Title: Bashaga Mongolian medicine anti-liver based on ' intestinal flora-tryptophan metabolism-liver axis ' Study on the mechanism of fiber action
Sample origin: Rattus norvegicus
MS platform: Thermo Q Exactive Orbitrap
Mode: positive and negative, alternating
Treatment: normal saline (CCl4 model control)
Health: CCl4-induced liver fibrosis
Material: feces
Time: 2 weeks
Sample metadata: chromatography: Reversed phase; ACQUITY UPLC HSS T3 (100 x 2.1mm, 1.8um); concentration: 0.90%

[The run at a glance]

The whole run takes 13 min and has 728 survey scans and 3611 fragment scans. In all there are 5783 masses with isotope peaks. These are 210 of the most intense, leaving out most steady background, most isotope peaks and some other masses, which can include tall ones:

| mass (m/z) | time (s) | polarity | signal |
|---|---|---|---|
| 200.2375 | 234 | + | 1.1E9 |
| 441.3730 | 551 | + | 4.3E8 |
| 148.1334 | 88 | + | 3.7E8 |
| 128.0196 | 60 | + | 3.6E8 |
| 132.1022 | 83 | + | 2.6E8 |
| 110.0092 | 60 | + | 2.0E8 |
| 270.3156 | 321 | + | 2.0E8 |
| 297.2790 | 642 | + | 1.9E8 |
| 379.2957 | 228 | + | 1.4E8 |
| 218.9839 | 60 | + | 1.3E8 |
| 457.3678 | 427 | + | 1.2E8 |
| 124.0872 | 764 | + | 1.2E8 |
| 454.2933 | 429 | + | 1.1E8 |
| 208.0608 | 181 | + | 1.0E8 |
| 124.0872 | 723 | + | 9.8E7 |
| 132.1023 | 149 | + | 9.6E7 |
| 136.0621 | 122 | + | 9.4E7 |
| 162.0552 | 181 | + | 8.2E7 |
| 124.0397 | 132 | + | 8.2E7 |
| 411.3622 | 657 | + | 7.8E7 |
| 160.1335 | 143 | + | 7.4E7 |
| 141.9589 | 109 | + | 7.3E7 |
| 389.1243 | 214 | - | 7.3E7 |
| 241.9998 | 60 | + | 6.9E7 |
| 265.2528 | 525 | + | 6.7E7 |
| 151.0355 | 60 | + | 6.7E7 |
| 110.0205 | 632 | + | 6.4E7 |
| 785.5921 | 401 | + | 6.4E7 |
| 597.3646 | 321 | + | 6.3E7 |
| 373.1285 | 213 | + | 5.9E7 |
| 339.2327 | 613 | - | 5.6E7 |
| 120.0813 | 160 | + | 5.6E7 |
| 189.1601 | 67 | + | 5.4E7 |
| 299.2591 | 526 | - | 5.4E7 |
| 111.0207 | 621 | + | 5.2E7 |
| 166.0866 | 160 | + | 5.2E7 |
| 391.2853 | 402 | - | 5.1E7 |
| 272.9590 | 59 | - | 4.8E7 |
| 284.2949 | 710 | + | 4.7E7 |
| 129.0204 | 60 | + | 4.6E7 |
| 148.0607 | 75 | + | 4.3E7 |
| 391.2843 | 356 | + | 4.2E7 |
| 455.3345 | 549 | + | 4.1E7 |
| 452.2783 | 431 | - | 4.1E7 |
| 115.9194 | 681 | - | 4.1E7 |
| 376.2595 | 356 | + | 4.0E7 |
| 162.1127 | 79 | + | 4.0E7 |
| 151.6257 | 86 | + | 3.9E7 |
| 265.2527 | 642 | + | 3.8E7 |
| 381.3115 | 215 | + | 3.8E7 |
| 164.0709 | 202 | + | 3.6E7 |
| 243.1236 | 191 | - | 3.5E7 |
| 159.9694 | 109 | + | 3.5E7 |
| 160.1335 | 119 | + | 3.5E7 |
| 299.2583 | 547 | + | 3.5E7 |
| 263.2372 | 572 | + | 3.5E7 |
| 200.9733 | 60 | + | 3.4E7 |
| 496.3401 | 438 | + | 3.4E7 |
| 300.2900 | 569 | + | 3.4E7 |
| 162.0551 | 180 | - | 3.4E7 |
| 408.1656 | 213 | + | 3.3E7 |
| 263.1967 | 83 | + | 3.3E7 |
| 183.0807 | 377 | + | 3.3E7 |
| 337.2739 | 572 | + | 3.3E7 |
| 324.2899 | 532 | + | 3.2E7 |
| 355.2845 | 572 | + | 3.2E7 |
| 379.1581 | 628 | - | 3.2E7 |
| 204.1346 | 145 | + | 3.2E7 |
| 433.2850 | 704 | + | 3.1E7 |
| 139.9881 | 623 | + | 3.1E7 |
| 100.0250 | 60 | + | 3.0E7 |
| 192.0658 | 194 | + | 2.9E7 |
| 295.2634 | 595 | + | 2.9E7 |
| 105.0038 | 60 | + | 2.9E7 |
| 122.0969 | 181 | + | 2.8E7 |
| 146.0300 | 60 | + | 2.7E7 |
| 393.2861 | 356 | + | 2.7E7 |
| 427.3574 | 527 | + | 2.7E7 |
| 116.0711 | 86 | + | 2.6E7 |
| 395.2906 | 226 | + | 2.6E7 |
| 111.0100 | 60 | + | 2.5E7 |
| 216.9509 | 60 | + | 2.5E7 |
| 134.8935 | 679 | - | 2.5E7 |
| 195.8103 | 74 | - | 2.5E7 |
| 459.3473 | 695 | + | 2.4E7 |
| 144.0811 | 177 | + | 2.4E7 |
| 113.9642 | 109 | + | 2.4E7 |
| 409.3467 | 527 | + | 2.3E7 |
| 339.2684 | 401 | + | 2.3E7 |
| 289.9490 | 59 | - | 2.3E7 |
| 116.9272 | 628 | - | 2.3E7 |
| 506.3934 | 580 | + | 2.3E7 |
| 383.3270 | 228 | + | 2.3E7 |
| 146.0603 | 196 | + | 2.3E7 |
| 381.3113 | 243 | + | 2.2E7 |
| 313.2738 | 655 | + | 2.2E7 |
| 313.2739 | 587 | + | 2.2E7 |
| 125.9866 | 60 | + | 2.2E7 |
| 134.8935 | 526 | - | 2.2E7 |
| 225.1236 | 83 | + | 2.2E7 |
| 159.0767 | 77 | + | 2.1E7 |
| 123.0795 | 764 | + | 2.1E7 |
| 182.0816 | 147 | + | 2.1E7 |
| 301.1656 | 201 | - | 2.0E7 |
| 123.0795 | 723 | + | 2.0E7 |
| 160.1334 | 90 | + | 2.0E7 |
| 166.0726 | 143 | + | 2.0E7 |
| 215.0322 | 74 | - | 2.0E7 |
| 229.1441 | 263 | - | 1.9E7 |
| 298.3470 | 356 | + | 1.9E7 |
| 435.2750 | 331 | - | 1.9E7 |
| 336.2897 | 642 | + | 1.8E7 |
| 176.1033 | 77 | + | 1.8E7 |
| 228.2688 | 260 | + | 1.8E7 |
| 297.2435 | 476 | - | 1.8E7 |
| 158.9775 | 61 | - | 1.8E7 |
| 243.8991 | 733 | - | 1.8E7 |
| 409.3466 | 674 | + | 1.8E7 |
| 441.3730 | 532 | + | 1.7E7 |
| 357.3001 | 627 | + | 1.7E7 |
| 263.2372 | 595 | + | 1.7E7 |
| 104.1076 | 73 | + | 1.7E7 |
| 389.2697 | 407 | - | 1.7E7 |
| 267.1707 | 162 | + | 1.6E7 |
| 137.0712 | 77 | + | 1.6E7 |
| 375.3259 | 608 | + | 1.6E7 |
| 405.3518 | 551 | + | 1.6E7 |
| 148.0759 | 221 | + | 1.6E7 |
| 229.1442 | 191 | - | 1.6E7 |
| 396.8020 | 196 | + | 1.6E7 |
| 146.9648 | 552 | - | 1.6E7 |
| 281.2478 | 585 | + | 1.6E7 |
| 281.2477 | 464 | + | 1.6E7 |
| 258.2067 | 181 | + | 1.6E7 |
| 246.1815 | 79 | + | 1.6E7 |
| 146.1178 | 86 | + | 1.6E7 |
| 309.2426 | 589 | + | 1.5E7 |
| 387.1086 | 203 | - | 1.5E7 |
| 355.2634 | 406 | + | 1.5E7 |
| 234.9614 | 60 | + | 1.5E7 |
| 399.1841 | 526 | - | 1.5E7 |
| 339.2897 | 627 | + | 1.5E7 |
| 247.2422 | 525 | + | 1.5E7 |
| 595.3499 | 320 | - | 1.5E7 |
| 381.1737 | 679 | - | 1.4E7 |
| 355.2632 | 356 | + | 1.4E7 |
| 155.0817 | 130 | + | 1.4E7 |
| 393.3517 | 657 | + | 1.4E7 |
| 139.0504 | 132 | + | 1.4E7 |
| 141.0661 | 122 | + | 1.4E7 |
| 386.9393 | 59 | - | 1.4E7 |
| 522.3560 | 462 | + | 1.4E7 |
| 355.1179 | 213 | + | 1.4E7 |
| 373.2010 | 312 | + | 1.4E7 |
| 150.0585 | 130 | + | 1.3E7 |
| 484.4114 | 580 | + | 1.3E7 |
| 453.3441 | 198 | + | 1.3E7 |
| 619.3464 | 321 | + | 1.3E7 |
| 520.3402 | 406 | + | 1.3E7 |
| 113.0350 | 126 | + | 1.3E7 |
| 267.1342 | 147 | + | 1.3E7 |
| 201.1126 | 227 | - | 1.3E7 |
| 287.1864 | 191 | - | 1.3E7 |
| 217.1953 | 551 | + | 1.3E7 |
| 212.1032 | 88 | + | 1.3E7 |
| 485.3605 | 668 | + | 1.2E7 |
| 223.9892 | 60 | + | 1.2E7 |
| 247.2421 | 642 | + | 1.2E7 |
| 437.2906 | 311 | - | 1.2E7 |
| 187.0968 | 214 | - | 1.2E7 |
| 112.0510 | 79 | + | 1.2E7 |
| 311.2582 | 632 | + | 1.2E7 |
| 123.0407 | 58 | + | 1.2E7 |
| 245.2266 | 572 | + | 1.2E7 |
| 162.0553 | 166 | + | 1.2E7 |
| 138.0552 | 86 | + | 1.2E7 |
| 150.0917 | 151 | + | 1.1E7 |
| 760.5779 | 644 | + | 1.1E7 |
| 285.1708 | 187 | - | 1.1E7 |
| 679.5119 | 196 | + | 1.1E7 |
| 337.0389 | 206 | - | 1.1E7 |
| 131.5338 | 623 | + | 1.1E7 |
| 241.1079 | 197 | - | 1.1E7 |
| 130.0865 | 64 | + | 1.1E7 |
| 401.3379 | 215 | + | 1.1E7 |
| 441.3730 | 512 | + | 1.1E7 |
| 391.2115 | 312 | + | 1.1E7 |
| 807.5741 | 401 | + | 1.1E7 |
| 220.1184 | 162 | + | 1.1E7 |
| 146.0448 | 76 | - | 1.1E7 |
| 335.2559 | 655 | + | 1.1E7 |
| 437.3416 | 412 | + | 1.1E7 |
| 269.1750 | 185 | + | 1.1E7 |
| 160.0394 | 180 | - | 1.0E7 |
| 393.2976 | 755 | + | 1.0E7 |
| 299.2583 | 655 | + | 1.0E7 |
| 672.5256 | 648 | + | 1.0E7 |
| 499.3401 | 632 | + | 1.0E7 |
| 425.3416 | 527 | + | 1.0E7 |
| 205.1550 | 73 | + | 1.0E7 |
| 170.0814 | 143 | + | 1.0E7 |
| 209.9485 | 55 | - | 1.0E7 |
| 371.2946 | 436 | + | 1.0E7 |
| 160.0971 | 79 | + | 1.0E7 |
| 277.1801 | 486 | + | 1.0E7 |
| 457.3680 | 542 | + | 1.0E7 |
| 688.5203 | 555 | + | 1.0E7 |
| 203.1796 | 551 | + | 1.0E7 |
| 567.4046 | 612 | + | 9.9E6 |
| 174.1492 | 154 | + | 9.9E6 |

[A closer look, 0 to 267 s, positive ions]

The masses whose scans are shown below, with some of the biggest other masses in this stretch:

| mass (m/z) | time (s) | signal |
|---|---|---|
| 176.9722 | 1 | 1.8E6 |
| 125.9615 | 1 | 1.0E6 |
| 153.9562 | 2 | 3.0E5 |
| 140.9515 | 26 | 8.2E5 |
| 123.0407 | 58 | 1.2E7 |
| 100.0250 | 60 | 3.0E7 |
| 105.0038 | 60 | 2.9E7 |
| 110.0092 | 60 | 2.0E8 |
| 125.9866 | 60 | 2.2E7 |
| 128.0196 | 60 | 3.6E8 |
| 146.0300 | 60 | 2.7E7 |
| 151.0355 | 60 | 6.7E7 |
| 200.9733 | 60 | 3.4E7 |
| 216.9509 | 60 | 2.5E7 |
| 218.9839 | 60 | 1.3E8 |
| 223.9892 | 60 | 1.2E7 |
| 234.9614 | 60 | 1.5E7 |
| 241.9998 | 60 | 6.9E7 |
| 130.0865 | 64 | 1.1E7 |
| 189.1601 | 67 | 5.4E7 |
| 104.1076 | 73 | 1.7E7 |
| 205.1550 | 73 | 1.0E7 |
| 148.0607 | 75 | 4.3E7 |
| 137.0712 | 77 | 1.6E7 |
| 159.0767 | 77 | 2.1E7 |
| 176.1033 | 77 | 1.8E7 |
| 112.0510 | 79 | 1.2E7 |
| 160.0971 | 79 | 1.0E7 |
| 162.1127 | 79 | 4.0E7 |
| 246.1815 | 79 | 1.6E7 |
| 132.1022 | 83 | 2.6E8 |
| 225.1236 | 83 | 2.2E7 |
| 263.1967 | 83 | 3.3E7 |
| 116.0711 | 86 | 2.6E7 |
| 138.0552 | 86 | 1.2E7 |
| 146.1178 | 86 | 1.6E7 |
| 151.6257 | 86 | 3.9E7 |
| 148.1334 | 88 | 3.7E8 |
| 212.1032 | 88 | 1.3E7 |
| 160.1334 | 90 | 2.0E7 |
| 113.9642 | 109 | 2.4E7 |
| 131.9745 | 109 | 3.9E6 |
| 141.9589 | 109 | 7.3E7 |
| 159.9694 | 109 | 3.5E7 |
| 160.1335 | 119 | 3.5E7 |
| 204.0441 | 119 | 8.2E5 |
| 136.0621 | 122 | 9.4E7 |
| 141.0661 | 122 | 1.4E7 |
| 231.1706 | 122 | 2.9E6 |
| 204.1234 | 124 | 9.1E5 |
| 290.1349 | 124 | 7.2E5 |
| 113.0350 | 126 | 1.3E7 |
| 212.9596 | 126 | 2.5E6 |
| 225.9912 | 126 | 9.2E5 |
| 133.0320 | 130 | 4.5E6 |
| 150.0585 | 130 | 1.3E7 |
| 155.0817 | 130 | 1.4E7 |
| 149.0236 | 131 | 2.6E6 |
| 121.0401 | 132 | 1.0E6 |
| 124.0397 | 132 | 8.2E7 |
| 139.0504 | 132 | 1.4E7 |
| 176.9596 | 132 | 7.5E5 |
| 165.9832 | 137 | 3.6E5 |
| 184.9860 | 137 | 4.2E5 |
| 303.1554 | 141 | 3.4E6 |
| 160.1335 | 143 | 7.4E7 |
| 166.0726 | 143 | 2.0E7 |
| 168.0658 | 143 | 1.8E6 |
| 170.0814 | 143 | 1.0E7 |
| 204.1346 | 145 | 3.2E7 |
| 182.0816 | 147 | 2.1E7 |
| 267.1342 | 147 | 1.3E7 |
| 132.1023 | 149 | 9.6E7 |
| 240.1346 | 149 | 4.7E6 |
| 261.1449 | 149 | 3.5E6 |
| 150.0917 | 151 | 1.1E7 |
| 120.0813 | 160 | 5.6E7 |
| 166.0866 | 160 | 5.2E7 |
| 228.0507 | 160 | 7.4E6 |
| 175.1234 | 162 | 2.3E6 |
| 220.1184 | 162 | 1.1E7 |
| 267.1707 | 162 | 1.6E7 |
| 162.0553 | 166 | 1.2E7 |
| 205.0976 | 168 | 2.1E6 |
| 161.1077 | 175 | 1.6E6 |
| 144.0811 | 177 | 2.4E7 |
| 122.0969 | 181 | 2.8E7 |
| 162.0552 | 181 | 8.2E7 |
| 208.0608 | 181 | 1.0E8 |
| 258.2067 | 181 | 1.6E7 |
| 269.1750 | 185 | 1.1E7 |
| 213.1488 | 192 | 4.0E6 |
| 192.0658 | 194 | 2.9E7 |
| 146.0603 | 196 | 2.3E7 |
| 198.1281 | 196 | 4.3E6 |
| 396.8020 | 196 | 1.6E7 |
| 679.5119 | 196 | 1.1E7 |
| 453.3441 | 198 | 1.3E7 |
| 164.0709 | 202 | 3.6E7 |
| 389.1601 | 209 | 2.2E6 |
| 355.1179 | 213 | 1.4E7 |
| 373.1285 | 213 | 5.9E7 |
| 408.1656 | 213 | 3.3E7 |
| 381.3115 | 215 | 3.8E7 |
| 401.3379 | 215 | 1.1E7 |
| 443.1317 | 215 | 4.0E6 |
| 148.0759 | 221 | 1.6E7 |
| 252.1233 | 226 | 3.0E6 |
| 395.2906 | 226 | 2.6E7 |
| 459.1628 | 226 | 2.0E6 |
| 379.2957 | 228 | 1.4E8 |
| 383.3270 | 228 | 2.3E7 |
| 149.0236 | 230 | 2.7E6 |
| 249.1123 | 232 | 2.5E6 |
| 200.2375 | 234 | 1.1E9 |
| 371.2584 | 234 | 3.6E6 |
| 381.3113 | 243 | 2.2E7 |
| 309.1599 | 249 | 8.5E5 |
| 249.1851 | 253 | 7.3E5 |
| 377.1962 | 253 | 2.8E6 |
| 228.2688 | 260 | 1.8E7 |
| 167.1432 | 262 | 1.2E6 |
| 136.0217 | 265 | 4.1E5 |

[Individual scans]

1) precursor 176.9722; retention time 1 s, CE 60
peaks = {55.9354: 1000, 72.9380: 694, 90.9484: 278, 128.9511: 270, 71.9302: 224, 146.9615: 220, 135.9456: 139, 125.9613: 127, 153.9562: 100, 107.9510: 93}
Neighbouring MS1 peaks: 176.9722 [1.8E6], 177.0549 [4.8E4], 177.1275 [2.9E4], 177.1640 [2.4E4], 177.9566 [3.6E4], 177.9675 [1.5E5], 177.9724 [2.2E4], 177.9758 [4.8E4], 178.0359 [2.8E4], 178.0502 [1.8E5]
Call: Reads as inorganic or metal-containing ion. Confidence 0.80.

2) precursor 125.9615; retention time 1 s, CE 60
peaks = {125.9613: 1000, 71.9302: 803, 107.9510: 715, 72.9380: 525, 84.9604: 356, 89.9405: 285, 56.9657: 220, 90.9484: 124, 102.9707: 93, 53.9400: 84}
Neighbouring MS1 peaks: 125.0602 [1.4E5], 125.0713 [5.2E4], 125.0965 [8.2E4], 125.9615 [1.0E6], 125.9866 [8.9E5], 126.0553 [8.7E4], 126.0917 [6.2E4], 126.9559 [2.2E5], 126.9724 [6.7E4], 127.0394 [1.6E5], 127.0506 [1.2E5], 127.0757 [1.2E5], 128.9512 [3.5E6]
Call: Reads as inorganic or metal-containing ion. Confidence 0.80. The spectrum may be mixed.

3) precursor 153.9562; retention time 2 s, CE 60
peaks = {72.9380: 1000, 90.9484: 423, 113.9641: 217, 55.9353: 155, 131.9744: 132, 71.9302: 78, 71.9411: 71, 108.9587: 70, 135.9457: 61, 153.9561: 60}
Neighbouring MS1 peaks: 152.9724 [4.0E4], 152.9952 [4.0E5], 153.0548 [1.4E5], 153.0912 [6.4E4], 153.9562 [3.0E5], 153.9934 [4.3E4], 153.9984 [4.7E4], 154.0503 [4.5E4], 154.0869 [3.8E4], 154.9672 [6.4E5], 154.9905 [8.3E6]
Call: Reads as inorganic or metal-containing ion. Confidence 0.80.

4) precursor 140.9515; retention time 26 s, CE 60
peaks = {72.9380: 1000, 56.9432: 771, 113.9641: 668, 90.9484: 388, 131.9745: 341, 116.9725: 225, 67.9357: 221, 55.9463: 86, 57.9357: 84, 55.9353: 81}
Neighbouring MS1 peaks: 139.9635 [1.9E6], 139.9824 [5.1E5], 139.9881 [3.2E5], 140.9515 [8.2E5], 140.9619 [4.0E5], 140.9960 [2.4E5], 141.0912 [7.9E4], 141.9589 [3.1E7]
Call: Reads as inorganic or metal-containing ion. Confidence 0.80. The spectrum may be mixed.

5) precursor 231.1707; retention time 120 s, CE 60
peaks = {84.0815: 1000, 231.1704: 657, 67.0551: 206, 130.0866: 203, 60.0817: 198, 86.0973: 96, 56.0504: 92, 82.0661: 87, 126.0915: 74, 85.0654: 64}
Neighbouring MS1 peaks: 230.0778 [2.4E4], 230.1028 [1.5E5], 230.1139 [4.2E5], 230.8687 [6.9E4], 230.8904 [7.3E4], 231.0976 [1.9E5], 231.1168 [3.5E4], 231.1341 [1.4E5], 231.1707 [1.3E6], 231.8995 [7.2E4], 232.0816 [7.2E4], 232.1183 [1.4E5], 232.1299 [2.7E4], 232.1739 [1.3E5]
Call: [M]+ of C11H23N2O3, probably (5-acetamido-5-carboxypentyl)-trimethylazanium, CC(=O)NC(CCCC[N+](C)(C)C)C(=O)O. Confidence 0.74. Class: Carboxylic acids and derivatives.
Peak assignments:
231.1704 precursor
130.0866 C6H12NO2+
126.0915 C7H12NO+
86.0973 C5H12N+
85.0654 C5H9O+
84.0815 C5H10N+
82.0661 C5H8N+
67.0551 C5H7+
60.0817 C3H10N+ protonated trimethylamine
56.0504 C3H6N+
Ranked candidates for C11H23N2O3 [M]+:
0.74 (5-acetamido-5-carboxypentyl)-trimethylazanium, CC(=O)NC(CCCC[N+](C)(C)C)C(=O)O
0.26 none of these

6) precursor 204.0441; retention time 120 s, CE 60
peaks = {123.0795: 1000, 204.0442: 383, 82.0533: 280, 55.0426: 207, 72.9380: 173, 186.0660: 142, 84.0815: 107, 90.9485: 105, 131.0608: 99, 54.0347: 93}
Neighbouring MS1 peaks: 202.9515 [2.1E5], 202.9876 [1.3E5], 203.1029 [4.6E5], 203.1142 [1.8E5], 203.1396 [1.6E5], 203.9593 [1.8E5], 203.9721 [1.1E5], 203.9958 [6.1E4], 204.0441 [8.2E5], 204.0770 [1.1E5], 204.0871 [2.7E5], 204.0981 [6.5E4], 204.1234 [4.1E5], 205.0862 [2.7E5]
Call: By mass alone: 131.0608 C8H7N2+, 84.0815 C5H10N+. Formula candidates: C6H10N3O3S+, score 0.18. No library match. The spectrum may be mixed.

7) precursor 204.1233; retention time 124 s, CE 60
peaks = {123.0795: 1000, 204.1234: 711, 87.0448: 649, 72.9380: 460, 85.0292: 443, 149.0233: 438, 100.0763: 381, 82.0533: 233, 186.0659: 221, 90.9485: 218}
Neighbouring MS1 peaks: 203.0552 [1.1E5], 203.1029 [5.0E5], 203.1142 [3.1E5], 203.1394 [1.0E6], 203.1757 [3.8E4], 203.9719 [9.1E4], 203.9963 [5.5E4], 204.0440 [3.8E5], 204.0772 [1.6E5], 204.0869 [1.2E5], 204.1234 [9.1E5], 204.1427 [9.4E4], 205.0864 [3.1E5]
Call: Tentative composition C9H18NO4+. The call may need more than this one scan. The spectrum may be mixed.

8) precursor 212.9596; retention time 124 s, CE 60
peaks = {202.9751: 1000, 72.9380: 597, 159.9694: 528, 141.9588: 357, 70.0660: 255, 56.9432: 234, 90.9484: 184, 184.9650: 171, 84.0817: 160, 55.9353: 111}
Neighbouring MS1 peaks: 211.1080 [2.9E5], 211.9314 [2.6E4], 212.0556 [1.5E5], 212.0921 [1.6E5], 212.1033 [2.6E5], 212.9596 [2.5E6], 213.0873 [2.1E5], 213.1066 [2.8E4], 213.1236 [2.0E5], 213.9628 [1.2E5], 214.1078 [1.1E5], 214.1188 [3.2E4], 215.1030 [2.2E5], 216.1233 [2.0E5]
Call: Reads as inorganic or metal-containing ion. Confidence 0.80.

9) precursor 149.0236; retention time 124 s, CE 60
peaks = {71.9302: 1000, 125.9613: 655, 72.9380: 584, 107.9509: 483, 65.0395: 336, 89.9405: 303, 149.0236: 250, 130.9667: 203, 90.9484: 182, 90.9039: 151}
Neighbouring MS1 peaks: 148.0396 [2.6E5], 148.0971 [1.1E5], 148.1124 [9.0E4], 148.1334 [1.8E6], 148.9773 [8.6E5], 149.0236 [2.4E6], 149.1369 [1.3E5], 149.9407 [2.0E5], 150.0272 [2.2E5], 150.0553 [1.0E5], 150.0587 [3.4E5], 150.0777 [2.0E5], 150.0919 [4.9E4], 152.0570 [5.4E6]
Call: Reads as inorganic or metal-containing ion. Confidence 0.80.

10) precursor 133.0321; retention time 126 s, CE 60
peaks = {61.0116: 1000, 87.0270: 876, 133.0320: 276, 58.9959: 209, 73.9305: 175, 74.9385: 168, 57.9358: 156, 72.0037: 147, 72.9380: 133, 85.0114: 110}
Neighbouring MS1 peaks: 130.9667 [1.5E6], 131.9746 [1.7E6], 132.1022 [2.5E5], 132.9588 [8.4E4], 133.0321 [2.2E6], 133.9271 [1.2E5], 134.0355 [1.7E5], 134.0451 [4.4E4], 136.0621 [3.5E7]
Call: Likely formula C5H8O2S ([M+H]+, ion C5H9O2S+). Confidence 0.89.
Peak assignments:
133.0320 precursor
87.0270 C4H7S+ (loss of CH2O2)
85.0114 C4H5S+ (loss of CH4O2)
61.0116 C2H5S+ (loss of C3H4O2)
58.9959 C2H3S+ (loss of C3H6O2)
Ranked candidates for C5H8O2S [M+H]+:
0.42 3-methylsulfanyloxolan-2-one, CSC1CCOC1=O
0.58 none of these

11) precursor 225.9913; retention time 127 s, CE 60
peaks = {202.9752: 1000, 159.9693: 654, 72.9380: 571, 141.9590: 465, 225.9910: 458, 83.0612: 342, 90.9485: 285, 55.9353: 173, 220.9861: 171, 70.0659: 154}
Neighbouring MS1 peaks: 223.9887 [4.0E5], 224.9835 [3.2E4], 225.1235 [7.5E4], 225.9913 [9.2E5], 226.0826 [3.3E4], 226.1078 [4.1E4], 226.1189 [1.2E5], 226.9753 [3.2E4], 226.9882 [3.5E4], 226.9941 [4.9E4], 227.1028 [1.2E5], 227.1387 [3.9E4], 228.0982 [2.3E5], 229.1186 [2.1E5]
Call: Reads as inorganic or metal-containing ion. Confidence 0.80.

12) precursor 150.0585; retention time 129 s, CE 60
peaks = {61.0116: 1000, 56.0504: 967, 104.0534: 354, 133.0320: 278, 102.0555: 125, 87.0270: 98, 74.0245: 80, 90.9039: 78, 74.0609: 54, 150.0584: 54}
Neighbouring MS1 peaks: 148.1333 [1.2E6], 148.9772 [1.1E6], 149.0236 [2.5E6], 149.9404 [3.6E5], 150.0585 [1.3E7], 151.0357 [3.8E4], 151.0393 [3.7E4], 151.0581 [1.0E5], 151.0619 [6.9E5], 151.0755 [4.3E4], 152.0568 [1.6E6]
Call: C5H11NO2S, seen as [M+H]+; assigned to Methionine, CSCCC(N)C(=O)O. Confidence 0.92. Class: Carboxylic acids and derivatives.
Peak assignments:
150.0584 precursor
133.0320 C5H9O2S+ (loss of NH3)
104.0534 C4H10NS+ (loss of CH2O2)
102.0555 C4H8NO2+ (loss of CH4S)
87.0270 C4H7S+ (loss of CH5NO2)
74.0609 C3H8NO+ (loss of C2H4OS)
74.0245 C2H4NO2+ (loss of C3H8S)
61.0116 C2H5S+ (loss of C3H7NO2)
56.0504 C3H6N+ (loss of C2H6O2S)
Ranked candidates for C5H11NO2S [M+H]+:
0.92 Methionine, CSCCC(N)C(=O)O
0.08 none of these

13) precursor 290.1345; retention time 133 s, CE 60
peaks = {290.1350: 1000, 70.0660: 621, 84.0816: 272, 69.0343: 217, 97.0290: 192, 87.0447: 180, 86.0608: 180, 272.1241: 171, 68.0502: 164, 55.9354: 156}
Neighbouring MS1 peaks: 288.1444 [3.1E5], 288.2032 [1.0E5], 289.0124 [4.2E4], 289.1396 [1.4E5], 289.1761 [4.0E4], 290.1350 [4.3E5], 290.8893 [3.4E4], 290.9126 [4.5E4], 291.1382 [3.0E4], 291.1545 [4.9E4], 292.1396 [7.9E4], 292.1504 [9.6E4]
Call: Ion formula C11H20N3O6+; adduct and structure open. A better scan would help confirm this. Confidence 0.96.
Peak assignments:
290.1350 precursor
97.0290 C5H5O2+
87.0447 C4H7O2+
86.0608 C4H8NO+
84.0816 C5H10N+
70.0660 C4H8N+
69.0343 C4H5O+
68.0502 C4H6N+

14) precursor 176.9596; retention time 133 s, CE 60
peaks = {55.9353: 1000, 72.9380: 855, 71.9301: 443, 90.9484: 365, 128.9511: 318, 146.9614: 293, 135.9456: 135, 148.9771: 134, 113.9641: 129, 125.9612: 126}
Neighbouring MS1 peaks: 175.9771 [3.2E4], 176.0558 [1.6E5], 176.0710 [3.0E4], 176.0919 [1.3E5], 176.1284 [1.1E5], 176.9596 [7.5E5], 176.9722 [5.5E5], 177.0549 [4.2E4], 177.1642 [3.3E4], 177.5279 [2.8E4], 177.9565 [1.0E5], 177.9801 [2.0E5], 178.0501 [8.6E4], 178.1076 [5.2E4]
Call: Reads as inorganic or metal-containing ion. Confidence 0.80.

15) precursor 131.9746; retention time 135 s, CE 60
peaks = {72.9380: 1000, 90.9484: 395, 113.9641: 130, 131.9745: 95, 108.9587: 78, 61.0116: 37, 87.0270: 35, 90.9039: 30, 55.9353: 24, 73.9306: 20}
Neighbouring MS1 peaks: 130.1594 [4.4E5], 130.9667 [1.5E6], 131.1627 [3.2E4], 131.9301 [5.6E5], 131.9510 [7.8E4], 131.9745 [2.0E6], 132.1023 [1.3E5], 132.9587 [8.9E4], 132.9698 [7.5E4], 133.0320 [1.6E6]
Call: Reads as inorganic or metal-containing ion. Confidence 0.80.

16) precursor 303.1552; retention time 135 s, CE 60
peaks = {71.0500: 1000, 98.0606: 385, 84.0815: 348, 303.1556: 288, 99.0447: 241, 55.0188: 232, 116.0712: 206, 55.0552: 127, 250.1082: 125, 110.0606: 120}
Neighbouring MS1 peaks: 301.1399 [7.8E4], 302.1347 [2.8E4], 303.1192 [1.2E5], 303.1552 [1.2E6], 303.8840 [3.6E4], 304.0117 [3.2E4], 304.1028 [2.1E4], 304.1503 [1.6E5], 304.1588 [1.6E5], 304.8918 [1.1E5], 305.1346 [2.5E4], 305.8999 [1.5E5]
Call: By mass alone: 116.0712 C5H10NO2+, 110.0606 C6H8NO+, 99.0447 C5H7O2+, 98.0606 C5H8NO+, 84.0815 C5H10N+. Possible markers: 84.0815 (lysine or pipecolate immonium). No formula scored well. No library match.

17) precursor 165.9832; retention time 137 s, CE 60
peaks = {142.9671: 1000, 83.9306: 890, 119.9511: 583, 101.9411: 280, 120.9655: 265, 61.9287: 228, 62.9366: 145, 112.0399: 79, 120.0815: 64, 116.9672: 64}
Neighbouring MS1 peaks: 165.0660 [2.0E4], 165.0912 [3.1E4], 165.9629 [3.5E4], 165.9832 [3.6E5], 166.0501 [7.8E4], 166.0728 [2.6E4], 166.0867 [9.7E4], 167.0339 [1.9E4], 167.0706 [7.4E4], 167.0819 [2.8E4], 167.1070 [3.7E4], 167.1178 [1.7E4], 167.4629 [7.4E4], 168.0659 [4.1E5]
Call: Reads as inorganic or metal-containing ion. Confidence 0.80.

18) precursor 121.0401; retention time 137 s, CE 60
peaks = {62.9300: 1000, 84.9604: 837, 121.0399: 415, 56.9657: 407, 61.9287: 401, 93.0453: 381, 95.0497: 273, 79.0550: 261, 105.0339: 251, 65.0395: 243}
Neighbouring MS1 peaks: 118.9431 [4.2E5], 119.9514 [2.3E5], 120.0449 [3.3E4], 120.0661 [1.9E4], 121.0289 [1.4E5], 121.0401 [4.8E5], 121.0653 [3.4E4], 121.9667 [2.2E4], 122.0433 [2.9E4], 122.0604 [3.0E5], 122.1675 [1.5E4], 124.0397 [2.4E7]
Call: Ion formula C6H5N2O+; adduct and structure open. Some main peaks are unassigned, so the spectrum may be mixed.

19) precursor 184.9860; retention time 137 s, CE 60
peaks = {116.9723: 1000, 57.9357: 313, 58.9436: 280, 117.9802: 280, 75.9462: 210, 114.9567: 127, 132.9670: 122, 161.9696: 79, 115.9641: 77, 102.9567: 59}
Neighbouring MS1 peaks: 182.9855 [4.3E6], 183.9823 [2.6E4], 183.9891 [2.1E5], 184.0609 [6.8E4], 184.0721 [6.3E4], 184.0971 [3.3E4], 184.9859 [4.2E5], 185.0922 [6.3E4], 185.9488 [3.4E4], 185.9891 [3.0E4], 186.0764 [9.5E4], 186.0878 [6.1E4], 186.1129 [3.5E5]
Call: Reads as inorganic or metal-containing ion. Confidence 0.80.

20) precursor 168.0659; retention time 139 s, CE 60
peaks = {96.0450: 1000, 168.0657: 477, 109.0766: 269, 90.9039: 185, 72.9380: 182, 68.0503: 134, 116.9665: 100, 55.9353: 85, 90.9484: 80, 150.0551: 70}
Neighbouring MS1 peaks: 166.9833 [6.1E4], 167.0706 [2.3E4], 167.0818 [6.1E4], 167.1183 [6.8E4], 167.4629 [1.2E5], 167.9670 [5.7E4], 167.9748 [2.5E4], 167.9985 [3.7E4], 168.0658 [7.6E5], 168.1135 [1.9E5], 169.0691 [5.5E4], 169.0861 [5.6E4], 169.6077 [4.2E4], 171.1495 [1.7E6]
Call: Tentative composition C8H10NO3+. The call may need more than this one scan. Confidence 0.59.
Peak assignments:
168.0657 precursor
150.0551 C8H8NO2+ (loss of H2O)
96.0450 C5H6NO+ (loss of C3H4O2)
68.0503 C4H6N+
Ranked candidates:
0.33 2-(4-oxo-1-pyridinyl)propanoic acid, CC(C(=O)O)n1ccc(=O)cc1 as [M+H]+
0.04 2-(3-hydroxypyridin-1-ium-1-yl)propanoic acid, CC(C(=O)O)[n+]1cccc(O)c1 as [M+H]+
0.63 none of these

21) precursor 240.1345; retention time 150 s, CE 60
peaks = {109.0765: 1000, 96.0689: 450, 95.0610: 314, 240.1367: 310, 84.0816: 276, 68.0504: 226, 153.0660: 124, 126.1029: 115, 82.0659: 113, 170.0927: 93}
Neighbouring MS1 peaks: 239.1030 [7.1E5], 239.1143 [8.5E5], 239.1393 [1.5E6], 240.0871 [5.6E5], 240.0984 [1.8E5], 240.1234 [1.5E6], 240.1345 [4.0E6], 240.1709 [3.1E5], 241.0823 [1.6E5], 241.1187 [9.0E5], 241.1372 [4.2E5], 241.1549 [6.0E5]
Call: Likely formula C11H17N3O3 ([M+H]+, ion C11H18N3O3+). Confidence 0.70.
Peak assignments:
240.1367 precursor
170.0927 C7H12N3O2+ (loss of C4H6O)
153.0660 C7H9N2O2+ (loss of C4H9NO)
126.1029 C6H12N3+
109.0765 C6H9N2+
95.0610 C5H7N2+
84.0816 C5H10N+
82.0659 C5H8N+
68.0504 C4H6N+

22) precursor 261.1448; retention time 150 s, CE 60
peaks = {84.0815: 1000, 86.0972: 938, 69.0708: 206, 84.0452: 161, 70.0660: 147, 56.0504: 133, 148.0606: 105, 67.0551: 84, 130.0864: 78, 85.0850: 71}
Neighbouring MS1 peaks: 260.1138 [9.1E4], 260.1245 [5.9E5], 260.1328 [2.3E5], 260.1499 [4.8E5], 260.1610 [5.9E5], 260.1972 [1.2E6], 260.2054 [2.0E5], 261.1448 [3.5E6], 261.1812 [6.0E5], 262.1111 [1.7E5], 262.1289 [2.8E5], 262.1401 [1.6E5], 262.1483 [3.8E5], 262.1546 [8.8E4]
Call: Level 3: C11H20N2O5 | [M+H]+ | Leu-Glu or isomer | O=C(O)C(CCC(=O)O)NC(=O)C(N)CC(C)C. (Organic acids and derivatives > Carboxylic acids and derivatives).
Peak assignments:
148.0606 C5H10NO4+
130.0864 C6H12NO2+
86.0972 C5H12N+
84.0815 C5H10N+
84.0452 C4H6NO+
70.0660 C4H8N+
69.0708 C5H9+

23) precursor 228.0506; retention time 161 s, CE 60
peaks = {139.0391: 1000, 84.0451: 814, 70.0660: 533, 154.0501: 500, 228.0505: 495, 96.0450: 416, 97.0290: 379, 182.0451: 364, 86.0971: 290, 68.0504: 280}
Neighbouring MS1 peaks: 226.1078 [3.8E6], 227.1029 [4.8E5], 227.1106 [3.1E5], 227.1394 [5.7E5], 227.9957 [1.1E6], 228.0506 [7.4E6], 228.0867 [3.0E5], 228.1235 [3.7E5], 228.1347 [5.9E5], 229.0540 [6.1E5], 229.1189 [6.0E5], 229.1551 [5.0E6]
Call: Tentative composition C9H10NO6+. Confidence 0.76.
Peak assignments:
228.0505 precursor
182.0451 C8H8NO4+ (loss of CH2O2)
154.0501 C7H8NO3+ (loss of C2H2O3)
139.0391 C7H7O3+ (loss of C2H3NO3)
97.0290 C5H5O2+
96.0450 C5H6NO+
84.0451 C4H6NO+
68.0504 C4H6N+

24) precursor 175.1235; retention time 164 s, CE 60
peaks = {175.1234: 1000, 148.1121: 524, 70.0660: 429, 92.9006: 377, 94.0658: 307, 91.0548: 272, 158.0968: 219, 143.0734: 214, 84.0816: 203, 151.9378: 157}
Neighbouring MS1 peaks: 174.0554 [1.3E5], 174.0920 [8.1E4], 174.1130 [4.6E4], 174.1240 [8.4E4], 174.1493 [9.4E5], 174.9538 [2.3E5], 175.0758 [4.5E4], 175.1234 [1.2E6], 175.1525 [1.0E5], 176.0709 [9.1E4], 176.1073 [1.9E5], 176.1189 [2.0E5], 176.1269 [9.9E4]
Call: Tentative composition C11H15N2+. Possibly formed in the source. Confidence 0.69.
Peak assignments:
175.1234 precursor
158.0968 C11H12N+ (loss of NH3)
148.1121 C10H14N+ (loss of HCN)
143.0734 C10H9N+•
94.0658 C6H8N+ (loss of C5H7N)
91.0548 C7H7+ (loss of C4H8N2)
84.0816 C5H10N+ (loss of C6H5N)
70.0660 C4H8N+

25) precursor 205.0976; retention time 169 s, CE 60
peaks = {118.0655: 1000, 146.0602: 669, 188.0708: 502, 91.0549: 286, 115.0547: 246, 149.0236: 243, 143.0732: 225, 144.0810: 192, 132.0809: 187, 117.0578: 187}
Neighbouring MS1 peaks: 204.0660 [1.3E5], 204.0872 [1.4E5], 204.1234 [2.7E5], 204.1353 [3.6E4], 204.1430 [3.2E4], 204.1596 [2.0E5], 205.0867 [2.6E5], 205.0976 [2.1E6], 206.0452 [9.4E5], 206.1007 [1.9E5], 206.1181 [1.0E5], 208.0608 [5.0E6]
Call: [M+H]+ of C11H12N2O2, probably Tryptophan, NC(Cc1c[nH]c2ccccc12)C(=O)O. Confidence 0.82. Class: Indoles and derivatives.
Peak assignments:
188.0708 C11H10NO2+ (loss of NH3)
146.0602 C9H8NO+ (loss of C2H5NO)
144.0810 C10H10N+ (loss of CH3NO2)
143.0732 C10H9N+•
132.0809 C9H10N+ (*Cc1c[nH]c2ccccc12)
118.0655 C8H8N+ (*c1c[nH]c2ccccc12)
117.0578 C8H7N+•
115.0547 C9H7+ (loss of C2H6N2O2)
91.0549 C7H7+
Ranked candidates for C11H12N2O2 [M+H]+:
0.82 Tryptophan, NC(Cc1c[nH]c2ccccc12)C(=O)O
0.18 none of these

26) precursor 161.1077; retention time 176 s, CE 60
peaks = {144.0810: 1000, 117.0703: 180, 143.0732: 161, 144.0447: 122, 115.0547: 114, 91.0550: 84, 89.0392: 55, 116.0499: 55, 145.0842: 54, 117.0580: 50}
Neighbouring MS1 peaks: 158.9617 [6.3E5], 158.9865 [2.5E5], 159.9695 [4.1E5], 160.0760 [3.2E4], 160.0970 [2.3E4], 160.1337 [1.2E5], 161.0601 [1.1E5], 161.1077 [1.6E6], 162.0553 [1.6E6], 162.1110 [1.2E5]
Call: [M+H]+ of C10H12N2, probably Tryptamine, NCCc1c[nH]c2ccccc12. Confidence 0.80. Class: Indoles and derivatives.
Peak assignments:
144.0810 C10H10N+ (loss of NH3)
143.0732 C10H9N+•
117.0703 C9H9+ (loss of CH4N2)
116.0499 C8H6N+ (loss of C2H7N)
115.0547 C9H7+ (loss of CH6N2)
91.0550 C7H7+ (loss of C3H6N2)
89.0392 C7H5+ (loss of C3H8N2)
Ranked candidates for C10H12N2 [M+H]+:
0.80 Tryptamine, NCCc1c[nH]c2ccccc12
0.20 none of these

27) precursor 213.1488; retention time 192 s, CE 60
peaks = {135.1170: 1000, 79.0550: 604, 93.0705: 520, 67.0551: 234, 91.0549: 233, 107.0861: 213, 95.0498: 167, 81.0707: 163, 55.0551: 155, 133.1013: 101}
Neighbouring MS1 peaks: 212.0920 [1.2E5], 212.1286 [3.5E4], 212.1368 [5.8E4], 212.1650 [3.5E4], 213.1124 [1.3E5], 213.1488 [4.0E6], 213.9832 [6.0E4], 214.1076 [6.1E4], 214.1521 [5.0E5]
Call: Ion formula C12H21O3+; adduct and structure open. Confidence 1.00.
Peak assignments:
135.1170 C10H15+ (loss of C2H6O3)
133.1013 C10H13+
107.0861 C8H11+
95.0498 C6H7O+
93.0705 C7H9+
91.0549 C7H7+
81.0707 C6H9+
79.0550 C6H7+
67.0551 C5H7+
55.0551 C4H7+

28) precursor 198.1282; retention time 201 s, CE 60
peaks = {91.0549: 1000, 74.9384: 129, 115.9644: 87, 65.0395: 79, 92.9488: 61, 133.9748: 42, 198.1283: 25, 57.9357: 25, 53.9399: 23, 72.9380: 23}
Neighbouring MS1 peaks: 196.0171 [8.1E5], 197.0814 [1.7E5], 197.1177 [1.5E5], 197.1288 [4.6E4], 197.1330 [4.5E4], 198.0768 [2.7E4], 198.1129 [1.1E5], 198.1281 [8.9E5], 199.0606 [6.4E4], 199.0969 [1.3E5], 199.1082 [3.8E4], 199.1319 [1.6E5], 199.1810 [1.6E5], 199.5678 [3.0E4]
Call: Tentative composition C14H16N+. The call may need more than this one scan. Confidence 0.72.
Peak assignments:
198.1283 precursor
91.0549 C7H7+
65.0395 C5H5+

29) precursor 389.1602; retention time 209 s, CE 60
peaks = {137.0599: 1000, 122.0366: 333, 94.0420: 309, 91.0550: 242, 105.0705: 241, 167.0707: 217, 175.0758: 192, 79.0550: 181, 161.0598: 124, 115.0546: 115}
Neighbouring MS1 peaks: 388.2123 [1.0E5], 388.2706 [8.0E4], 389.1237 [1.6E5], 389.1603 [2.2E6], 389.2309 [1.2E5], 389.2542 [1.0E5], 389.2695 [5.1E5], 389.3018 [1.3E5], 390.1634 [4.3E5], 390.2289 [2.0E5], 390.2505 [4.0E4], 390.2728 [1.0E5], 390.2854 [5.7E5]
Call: Tentative composition C21H25O7+. Confidence 0.54.
Peak assignments:
175.0758 C11H11O2+
167.0707 C9H11O3+
161.0598 C10H9O2+
137.0599 C8H9O2+
122.0366 C7H6O2+•
115.0546 C9H7+
105.0705 C8H9+
94.0420 C6H6O+•
91.0550 C7H7+
79.0550 C6H7+

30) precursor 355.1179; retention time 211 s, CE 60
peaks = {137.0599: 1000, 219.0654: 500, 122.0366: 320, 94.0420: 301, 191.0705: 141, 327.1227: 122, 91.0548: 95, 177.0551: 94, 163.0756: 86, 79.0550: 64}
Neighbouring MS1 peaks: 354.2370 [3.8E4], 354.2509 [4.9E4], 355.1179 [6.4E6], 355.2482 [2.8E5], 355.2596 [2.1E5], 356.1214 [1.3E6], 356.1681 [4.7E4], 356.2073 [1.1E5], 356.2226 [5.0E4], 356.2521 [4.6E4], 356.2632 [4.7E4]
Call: Ion formula C20H19O6+; adduct and structure open. Confidence 0.96.
Peak assignments:
219.0654 C12H11O4+
191.0705 C11H11O3+
177.0551 C10H9O3+
163.0756 C10H11O2+
137.0599 C8H9O2+
122.0366 C7H6O2+•
94.0420 C6H6O+•
91.0548 C7H7+
79.0550 C6H7+

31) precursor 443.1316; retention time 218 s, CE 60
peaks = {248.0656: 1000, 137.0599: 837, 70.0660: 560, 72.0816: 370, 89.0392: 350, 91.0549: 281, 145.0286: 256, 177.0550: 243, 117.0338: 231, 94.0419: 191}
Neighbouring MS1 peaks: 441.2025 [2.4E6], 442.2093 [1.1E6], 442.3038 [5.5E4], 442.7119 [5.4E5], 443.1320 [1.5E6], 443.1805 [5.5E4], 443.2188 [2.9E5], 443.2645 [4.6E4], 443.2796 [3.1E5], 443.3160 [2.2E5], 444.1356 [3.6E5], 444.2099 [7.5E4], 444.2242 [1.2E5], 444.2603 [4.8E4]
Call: By mass alone: 117.0338 C8H5O+, 91.0549 C7H7+, 89.0392 C7H5+, 72.0816 C4H10N+, 70.0660 C4H8N+. Possible markers: 91.0549 (benzyl or tropylium), 70.0660 (proline immonium). No formula scored well. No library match.

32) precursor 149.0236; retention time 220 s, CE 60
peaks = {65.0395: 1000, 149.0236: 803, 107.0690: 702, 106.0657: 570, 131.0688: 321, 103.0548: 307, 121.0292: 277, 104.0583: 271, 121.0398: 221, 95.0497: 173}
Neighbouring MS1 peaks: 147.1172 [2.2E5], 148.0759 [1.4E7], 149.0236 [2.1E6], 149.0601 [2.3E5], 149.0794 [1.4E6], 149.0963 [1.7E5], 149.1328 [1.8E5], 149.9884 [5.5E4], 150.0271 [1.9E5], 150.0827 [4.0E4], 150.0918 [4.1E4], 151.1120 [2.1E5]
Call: Ion formula C8H5O3+; adduct and structure open.

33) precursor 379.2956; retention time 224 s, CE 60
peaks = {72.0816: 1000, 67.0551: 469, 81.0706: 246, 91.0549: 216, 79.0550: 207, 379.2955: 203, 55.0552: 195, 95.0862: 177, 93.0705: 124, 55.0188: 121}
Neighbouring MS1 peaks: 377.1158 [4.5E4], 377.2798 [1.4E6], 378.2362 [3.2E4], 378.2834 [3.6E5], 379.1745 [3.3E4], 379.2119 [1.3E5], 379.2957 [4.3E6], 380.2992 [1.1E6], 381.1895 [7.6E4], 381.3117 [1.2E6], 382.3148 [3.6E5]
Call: Tentative composition C22H39N2O3+. A better scan would help confirm this. Confidence 0.76.
Peak assignments:
379.2955 precursor
95.0862 C7H11+
93.0705 C7H9+
91.0549 C7H7+
81.0706 C6H9+
79.0550 C6H7+
72.0816 C4H10N+
67.0551 C5H7+
55.0552 C4H7+
55.0188 C3H3O+

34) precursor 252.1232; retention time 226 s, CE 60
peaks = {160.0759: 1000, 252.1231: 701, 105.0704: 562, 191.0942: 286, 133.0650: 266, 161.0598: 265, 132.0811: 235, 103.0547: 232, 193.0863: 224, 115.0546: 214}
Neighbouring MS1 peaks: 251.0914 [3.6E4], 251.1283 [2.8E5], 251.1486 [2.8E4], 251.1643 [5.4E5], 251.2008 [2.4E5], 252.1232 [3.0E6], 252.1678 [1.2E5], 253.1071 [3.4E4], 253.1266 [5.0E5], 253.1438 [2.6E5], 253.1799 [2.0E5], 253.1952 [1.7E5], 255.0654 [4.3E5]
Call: Ion formula C13H18NO4+; adduct and structure open. Confidence 0.91.
Peak assignments:
252.1231 precursor
193.0863 C11H13O3+ (loss of C2H5NO)
191.0942 C11H13NO2+•
161.0598 C10H9O2+ (loss of C3H9NO2)
160.0759 C10H10NO+ (loss of C3H8O3)
133.0650 C9H9O+
132.0811 C9H10N+
115.0546 C9H7+
105.0704 C8H9+
103.0547 C8H7+

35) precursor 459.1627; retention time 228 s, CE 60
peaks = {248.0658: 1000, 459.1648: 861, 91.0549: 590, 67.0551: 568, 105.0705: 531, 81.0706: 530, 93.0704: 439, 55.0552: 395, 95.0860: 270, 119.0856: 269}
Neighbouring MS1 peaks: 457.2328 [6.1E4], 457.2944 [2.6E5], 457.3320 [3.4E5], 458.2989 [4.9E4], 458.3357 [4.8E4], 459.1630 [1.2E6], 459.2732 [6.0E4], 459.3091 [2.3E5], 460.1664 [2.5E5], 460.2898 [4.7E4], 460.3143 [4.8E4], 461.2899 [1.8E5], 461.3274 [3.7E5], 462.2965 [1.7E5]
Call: Tentative composition C22H28NaO9+. Confidence 0.66.
Peak assignments:
459.1648 precursor
248.0658 C11H13NaO5+•
119.0856 C9H11+
105.0705 C8H9+
95.0860 C7H11+
93.0704 C7H9+
91.0549 C7H7+
81.0706 C6H9+
67.0551 C5H7+
55.0552 C4H7+

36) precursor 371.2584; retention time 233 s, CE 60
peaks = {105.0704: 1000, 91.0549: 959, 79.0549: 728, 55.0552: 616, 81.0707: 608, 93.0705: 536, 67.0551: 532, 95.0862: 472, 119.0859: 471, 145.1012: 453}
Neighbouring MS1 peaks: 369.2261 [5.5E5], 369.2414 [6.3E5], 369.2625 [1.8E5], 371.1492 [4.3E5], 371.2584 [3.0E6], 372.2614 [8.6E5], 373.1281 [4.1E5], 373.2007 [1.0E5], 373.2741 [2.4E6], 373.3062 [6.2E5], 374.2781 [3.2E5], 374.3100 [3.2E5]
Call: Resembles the [M+H-H2O]+ spectrum of Iloprost (CC#CCC(C)C(O)C=CC1C(O)CC2CC(=CCCCC(=O)O)CC21, m/z 343.2268); the precursor differs by +C2H4. Ion formula C24H35O3+. The scaffold is a hypothesis.
Peak assignments:
145.1012 C11H13+
119.0859 C9H11+
105.0704 C8H9+
95.0862 C7H11+
93.0705 C7H9+
91.0549 C7H7+
81.0707 C6H9+
79.0549 C6H7+
67.0551 C5H7+
55.0552 C4H7+

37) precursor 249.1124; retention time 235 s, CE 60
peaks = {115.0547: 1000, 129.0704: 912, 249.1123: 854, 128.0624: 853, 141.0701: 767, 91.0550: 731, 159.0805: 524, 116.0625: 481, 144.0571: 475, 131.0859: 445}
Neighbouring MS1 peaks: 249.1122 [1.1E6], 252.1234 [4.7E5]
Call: Ion formula C14H17O4+; adduct and structure open. Confidence 1.00.
Peak assignments:
249.1123 precursor
159.0805 C11H11O+ (loss of C3H6O3)
144.0571 C10H8O+•
141.0701 C11H9+
131.0859 C10H11+
129.0704 C10H9+
128.0624 C10H8+•
116.0625 C9H8+•
115.0547 C9H7+
91.0550 C7H7+

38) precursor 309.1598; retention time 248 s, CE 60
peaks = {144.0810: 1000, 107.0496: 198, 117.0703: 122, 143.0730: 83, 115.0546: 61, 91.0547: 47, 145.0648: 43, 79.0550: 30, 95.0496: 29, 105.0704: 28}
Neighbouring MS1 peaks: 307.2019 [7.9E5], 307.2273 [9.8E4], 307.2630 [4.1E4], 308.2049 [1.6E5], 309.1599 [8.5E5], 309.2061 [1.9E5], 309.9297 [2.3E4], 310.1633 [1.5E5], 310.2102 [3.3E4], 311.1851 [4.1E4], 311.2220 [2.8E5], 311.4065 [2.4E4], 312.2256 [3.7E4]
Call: Likely formula C19H20N2O2 ([M+H]+, ion C19H21N2O2+). Confidence 0.95. Class: Indoles and derivatives.
Peak assignments:
145.0648 C10H9O+
144.0810 C10H10N+
117.0703 C9H9+
115.0546 C9H7+
107.0496 C7H7O+
91.0547 C7H7+
Ranked candidates for C19H20N2O2 [M+H]+:
0.17 3-(4-hydroxyphenyl)-N-[2-(1H-indol-3-yl)ethyl]propanamide, O=C(CCc1ccc(O)cc1)NCCc1c[nH]c2ccccc12 (in silico)
0.83 none of these

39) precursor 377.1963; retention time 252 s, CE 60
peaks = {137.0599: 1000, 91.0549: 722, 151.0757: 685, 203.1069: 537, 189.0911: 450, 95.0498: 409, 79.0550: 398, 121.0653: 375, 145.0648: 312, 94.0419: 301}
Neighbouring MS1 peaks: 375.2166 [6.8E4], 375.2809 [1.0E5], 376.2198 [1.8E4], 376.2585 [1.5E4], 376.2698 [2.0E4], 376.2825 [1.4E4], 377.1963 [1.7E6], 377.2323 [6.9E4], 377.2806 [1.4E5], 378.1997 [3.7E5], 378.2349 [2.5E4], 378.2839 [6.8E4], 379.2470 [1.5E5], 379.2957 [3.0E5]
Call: Likely formula C21H28O6 ([M+H]+, ion C21H29O6+). Confidence 0.97.
Peak assignments:
203.1069 C13H15O2+
189.0911 C12H13O2+
151.0757 C9H11O2+
145.0648 C10H9O+
137.0599 C8H9O2+
121.0653 C8H9O+
95.0498 C6H7O+
94.0419 C6H6O+•
91.0549 C7H7+
79.0550 C6H7+
Ranked candidates for C21H28O6 [M+H]+:
0.15 1,2-bis(3,4-dimethoxyphenyl)pentane-1,5-diol, COc1ccc(C(O)C(CCCO)c2ccc(OC)c(OC)c2)cc1OC
0.85 none of these

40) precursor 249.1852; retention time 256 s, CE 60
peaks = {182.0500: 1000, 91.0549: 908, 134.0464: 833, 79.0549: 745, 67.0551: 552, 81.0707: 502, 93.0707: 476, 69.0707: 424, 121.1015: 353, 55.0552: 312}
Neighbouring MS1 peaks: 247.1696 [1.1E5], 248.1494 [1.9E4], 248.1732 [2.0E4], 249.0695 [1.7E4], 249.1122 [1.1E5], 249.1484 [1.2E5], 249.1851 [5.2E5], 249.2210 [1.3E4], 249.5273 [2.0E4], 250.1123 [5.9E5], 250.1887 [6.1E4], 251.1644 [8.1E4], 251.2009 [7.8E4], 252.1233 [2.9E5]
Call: Ion formula C16H25O2+; adduct and structure open. A better scan would help confirm this. Confidence 0.97.
Peak assignments:
121.1015 C9H13+
93.0707 C7H9+
91.0549 C7H7+
81.0707 C6H9+
79.0549 C6H7+
69.0707 C5H9+
67.0551 C5H7+
55.0552 C4H7+

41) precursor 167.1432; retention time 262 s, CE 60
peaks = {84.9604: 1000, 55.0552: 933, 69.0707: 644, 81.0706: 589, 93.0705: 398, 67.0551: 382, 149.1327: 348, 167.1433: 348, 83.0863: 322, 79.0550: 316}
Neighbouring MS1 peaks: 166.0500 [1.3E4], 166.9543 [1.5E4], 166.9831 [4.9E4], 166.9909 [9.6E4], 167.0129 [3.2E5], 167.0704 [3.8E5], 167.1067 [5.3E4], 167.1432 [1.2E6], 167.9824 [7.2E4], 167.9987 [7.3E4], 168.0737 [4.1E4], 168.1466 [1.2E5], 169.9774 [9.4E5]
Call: Ion formula C11H19O+; adduct and structure open. Confidence 1.00.
Peak assignments:
167.1433 precursor
149.1327 C11H17+ (loss of H2O)
93.0705 C7H9+ (loss of C4H10O)
83.0863 C6H11+ (loss of C5H8O)
81.0706 C6H9+ (loss of C5H10O)
79.0550 C6H7+ (loss of C5H12O)
69.0707 C5H9+ (loss of C6H10O)
67.0551 C5H7+
55.0552 C4H7+

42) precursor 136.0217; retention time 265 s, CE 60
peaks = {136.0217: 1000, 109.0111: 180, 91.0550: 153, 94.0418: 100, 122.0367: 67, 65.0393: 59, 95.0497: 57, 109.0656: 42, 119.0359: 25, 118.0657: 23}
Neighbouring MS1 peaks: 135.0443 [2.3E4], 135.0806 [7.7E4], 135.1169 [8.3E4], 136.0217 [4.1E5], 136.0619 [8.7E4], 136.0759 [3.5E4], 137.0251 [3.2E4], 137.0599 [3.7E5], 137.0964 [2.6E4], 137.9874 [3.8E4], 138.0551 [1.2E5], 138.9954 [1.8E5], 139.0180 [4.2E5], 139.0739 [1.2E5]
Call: Ion formula C7H6NS+; adduct and structure open.

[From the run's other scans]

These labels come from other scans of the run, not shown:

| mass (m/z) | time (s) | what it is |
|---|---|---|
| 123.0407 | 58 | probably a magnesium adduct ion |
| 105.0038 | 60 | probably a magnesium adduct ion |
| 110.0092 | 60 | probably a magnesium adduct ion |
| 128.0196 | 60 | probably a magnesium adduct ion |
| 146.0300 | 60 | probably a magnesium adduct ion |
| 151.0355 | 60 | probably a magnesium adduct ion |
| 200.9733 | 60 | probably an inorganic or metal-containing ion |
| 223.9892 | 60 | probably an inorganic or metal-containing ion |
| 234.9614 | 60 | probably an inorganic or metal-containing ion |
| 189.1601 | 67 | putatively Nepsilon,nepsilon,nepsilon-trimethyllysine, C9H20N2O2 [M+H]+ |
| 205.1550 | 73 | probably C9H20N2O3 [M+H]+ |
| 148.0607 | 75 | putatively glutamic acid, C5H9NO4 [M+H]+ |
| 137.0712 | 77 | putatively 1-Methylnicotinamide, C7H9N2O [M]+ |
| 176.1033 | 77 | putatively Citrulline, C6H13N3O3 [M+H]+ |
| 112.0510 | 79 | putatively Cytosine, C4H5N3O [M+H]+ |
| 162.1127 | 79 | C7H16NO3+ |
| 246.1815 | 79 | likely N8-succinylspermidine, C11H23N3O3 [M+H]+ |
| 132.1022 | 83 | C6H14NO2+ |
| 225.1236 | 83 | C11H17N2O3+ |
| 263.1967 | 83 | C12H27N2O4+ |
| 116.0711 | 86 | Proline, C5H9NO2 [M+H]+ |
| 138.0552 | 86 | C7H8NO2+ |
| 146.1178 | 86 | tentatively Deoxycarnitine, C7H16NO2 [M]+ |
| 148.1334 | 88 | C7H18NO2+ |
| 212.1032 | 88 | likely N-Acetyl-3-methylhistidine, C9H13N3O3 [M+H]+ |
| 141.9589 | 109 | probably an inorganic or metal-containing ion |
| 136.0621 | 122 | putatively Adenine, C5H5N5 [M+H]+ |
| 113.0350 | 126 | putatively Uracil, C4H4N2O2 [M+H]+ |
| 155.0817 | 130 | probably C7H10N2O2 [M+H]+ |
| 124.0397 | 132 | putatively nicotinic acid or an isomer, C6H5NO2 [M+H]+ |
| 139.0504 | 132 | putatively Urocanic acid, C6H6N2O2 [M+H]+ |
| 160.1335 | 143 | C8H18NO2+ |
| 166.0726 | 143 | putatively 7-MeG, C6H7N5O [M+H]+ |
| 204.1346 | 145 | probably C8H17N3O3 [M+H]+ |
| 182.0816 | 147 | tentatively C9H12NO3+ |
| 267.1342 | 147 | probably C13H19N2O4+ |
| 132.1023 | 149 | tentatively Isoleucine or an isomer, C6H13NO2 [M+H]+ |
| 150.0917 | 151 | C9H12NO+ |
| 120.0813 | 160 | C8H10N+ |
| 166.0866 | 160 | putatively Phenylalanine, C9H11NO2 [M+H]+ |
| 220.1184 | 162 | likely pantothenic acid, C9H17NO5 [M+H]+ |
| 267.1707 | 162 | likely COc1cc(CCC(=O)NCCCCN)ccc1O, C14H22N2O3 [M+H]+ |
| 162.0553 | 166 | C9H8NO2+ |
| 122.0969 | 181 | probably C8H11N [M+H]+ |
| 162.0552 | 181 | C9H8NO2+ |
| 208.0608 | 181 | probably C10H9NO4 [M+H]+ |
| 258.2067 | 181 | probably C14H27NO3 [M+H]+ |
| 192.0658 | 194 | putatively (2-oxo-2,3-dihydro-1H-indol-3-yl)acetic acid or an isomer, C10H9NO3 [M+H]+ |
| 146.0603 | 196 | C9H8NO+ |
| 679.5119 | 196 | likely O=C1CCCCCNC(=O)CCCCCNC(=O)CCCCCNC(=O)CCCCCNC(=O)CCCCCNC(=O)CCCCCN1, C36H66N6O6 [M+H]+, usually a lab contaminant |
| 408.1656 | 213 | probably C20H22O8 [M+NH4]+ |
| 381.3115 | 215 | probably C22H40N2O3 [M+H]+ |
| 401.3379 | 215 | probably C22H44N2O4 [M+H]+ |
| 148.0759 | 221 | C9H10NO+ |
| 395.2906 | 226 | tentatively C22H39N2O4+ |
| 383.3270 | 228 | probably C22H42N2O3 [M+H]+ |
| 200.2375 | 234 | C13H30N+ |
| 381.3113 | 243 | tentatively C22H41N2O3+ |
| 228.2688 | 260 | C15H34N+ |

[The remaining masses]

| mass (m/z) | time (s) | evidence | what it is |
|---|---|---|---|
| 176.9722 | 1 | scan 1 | probably an inorganic or metal-containing ion |
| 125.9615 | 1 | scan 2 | probably an inorganic or metal-containing ion |
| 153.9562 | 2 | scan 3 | probably an inorganic or metal-containing ion |
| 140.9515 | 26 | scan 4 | probably an inorganic or metal-containing ion |
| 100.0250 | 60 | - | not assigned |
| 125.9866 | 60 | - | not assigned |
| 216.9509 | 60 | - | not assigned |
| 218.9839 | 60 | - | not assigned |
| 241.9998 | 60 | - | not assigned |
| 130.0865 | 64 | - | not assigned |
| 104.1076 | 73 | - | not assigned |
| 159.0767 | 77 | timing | probably [M+H-NH3]+ of the molecule that gives 176.1033 (putatively Citrulline) |
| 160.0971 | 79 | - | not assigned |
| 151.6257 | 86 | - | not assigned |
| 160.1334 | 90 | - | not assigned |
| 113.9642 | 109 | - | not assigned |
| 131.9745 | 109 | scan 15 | probably an inorganic or metal-containing ion |
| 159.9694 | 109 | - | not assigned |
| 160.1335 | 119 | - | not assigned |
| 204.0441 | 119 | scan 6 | not assigned |
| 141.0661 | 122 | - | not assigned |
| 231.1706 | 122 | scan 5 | likely (5-acetamido-5-carboxypentyl)-trimethylazanium, C11H23N2O3 [M]+ |
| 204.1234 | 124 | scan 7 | tentatively C9H18NO4+ (the spectrum may be mixed) |
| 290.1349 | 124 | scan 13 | probably C11H20N3O6+ |
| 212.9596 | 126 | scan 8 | probably an inorganic or metal-containing ion |
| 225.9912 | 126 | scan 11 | probably an inorganic or metal-containing ion |
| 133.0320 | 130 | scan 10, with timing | probably [M+H-NH3]+ of the molecule that gives 150.0585 (Methionine) |
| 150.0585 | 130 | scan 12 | Methionine, C5H11NO2S [M+H]+ |
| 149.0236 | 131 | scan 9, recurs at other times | probably an inorganic or metal-containing ion (perhaps background, or a peak's tail) |
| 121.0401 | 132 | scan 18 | probably C6H5N2O+ (the spectrum may be mixed) |
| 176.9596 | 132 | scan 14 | probably an inorganic or metal-containing ion |
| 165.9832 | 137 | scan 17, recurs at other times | probably an inorganic or metal-containing ion (perhaps background, or a peak's tail) |
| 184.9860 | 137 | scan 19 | probably an inorganic or metal-containing ion |
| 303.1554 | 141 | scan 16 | not assigned |
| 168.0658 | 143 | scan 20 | tentatively C8H10NO3+ |
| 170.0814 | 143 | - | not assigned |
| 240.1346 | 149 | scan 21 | probably C11H17N3O3 [M+H]+ |
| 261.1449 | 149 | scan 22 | tentatively Leu-Glu or an isomer, C11H20N2O5 [M+H]+ |
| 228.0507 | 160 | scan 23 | tentatively C9H10NO6+ |
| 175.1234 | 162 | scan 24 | tentatively C11H15N2+ |
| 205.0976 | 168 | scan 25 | likely Tryptophan, C11H12N2O2 [M+H]+ |
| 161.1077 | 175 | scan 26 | likely Tryptamine, C10H12N2 [M+H]+ |
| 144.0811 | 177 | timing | probably [M+H-NH3]+ of the molecule that gives 161.1077 (likely Tryptamine) |
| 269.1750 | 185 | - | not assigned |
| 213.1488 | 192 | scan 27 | C12H21O3+ |
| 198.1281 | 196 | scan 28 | tentatively C14H16N+ |
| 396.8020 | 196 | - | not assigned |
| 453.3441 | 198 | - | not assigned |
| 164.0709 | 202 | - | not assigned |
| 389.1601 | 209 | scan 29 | tentatively C21H25O7+ |
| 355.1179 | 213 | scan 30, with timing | probably [M+H-2H2O]+ of the molecule that gives 408.1656 (C20H22O8) |
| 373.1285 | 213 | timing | probably [M+H-H2O]+ of the molecule that gives 408.1656 (C20H22O8) |
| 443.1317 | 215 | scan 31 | not assigned |
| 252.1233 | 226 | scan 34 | C13H18NO4+ |
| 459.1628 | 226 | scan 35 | tentatively C22H28NaO9+ |
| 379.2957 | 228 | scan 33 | tentatively C22H39N2O3+ |
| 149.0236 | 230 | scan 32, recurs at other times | probably C8H5O3+ (perhaps background, or a peak's tail) |
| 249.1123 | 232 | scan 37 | C14H17O4+ |
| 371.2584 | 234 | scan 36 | C24H35O3+ |
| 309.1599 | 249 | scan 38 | probably C19H20N2O2 [M+H]+ |
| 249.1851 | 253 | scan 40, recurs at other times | probably C16H25O2+ (perhaps background, or a peak's tail) |
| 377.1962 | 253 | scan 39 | probably C21H28O6 [M+H]+ |
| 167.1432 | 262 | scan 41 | C11H19O+ |
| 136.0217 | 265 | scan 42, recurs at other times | probably C7H6NS+ (perhaps background, or a peak's tail) |

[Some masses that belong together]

- At 77 s, 2 masses probably come from one molecule, putatively Citrulline (C6H13N3O3): 176.1033 [M+H]+ and 159.0767 [M+H-NH3]+.
- At 130 s, 2 masses probably come from one molecule, Methionine (C5H11NO2S): 150.0585 [M+H]+ and 133.0320 [M+H-NH3]+.
- At 175 s, 2 masses probably come from one molecule, likely Tryptamine (C10H12N2): 161.1077 [M+H]+ and 144.0811 [M+H-NH3]+.
- At 213 s, 3 masses probably come from one molecule, C20H22O8: 408.1656 [M+NH4]+, 373.1285 [M+H-H2O]+ and 355.1179 [M+H-2H2O]+.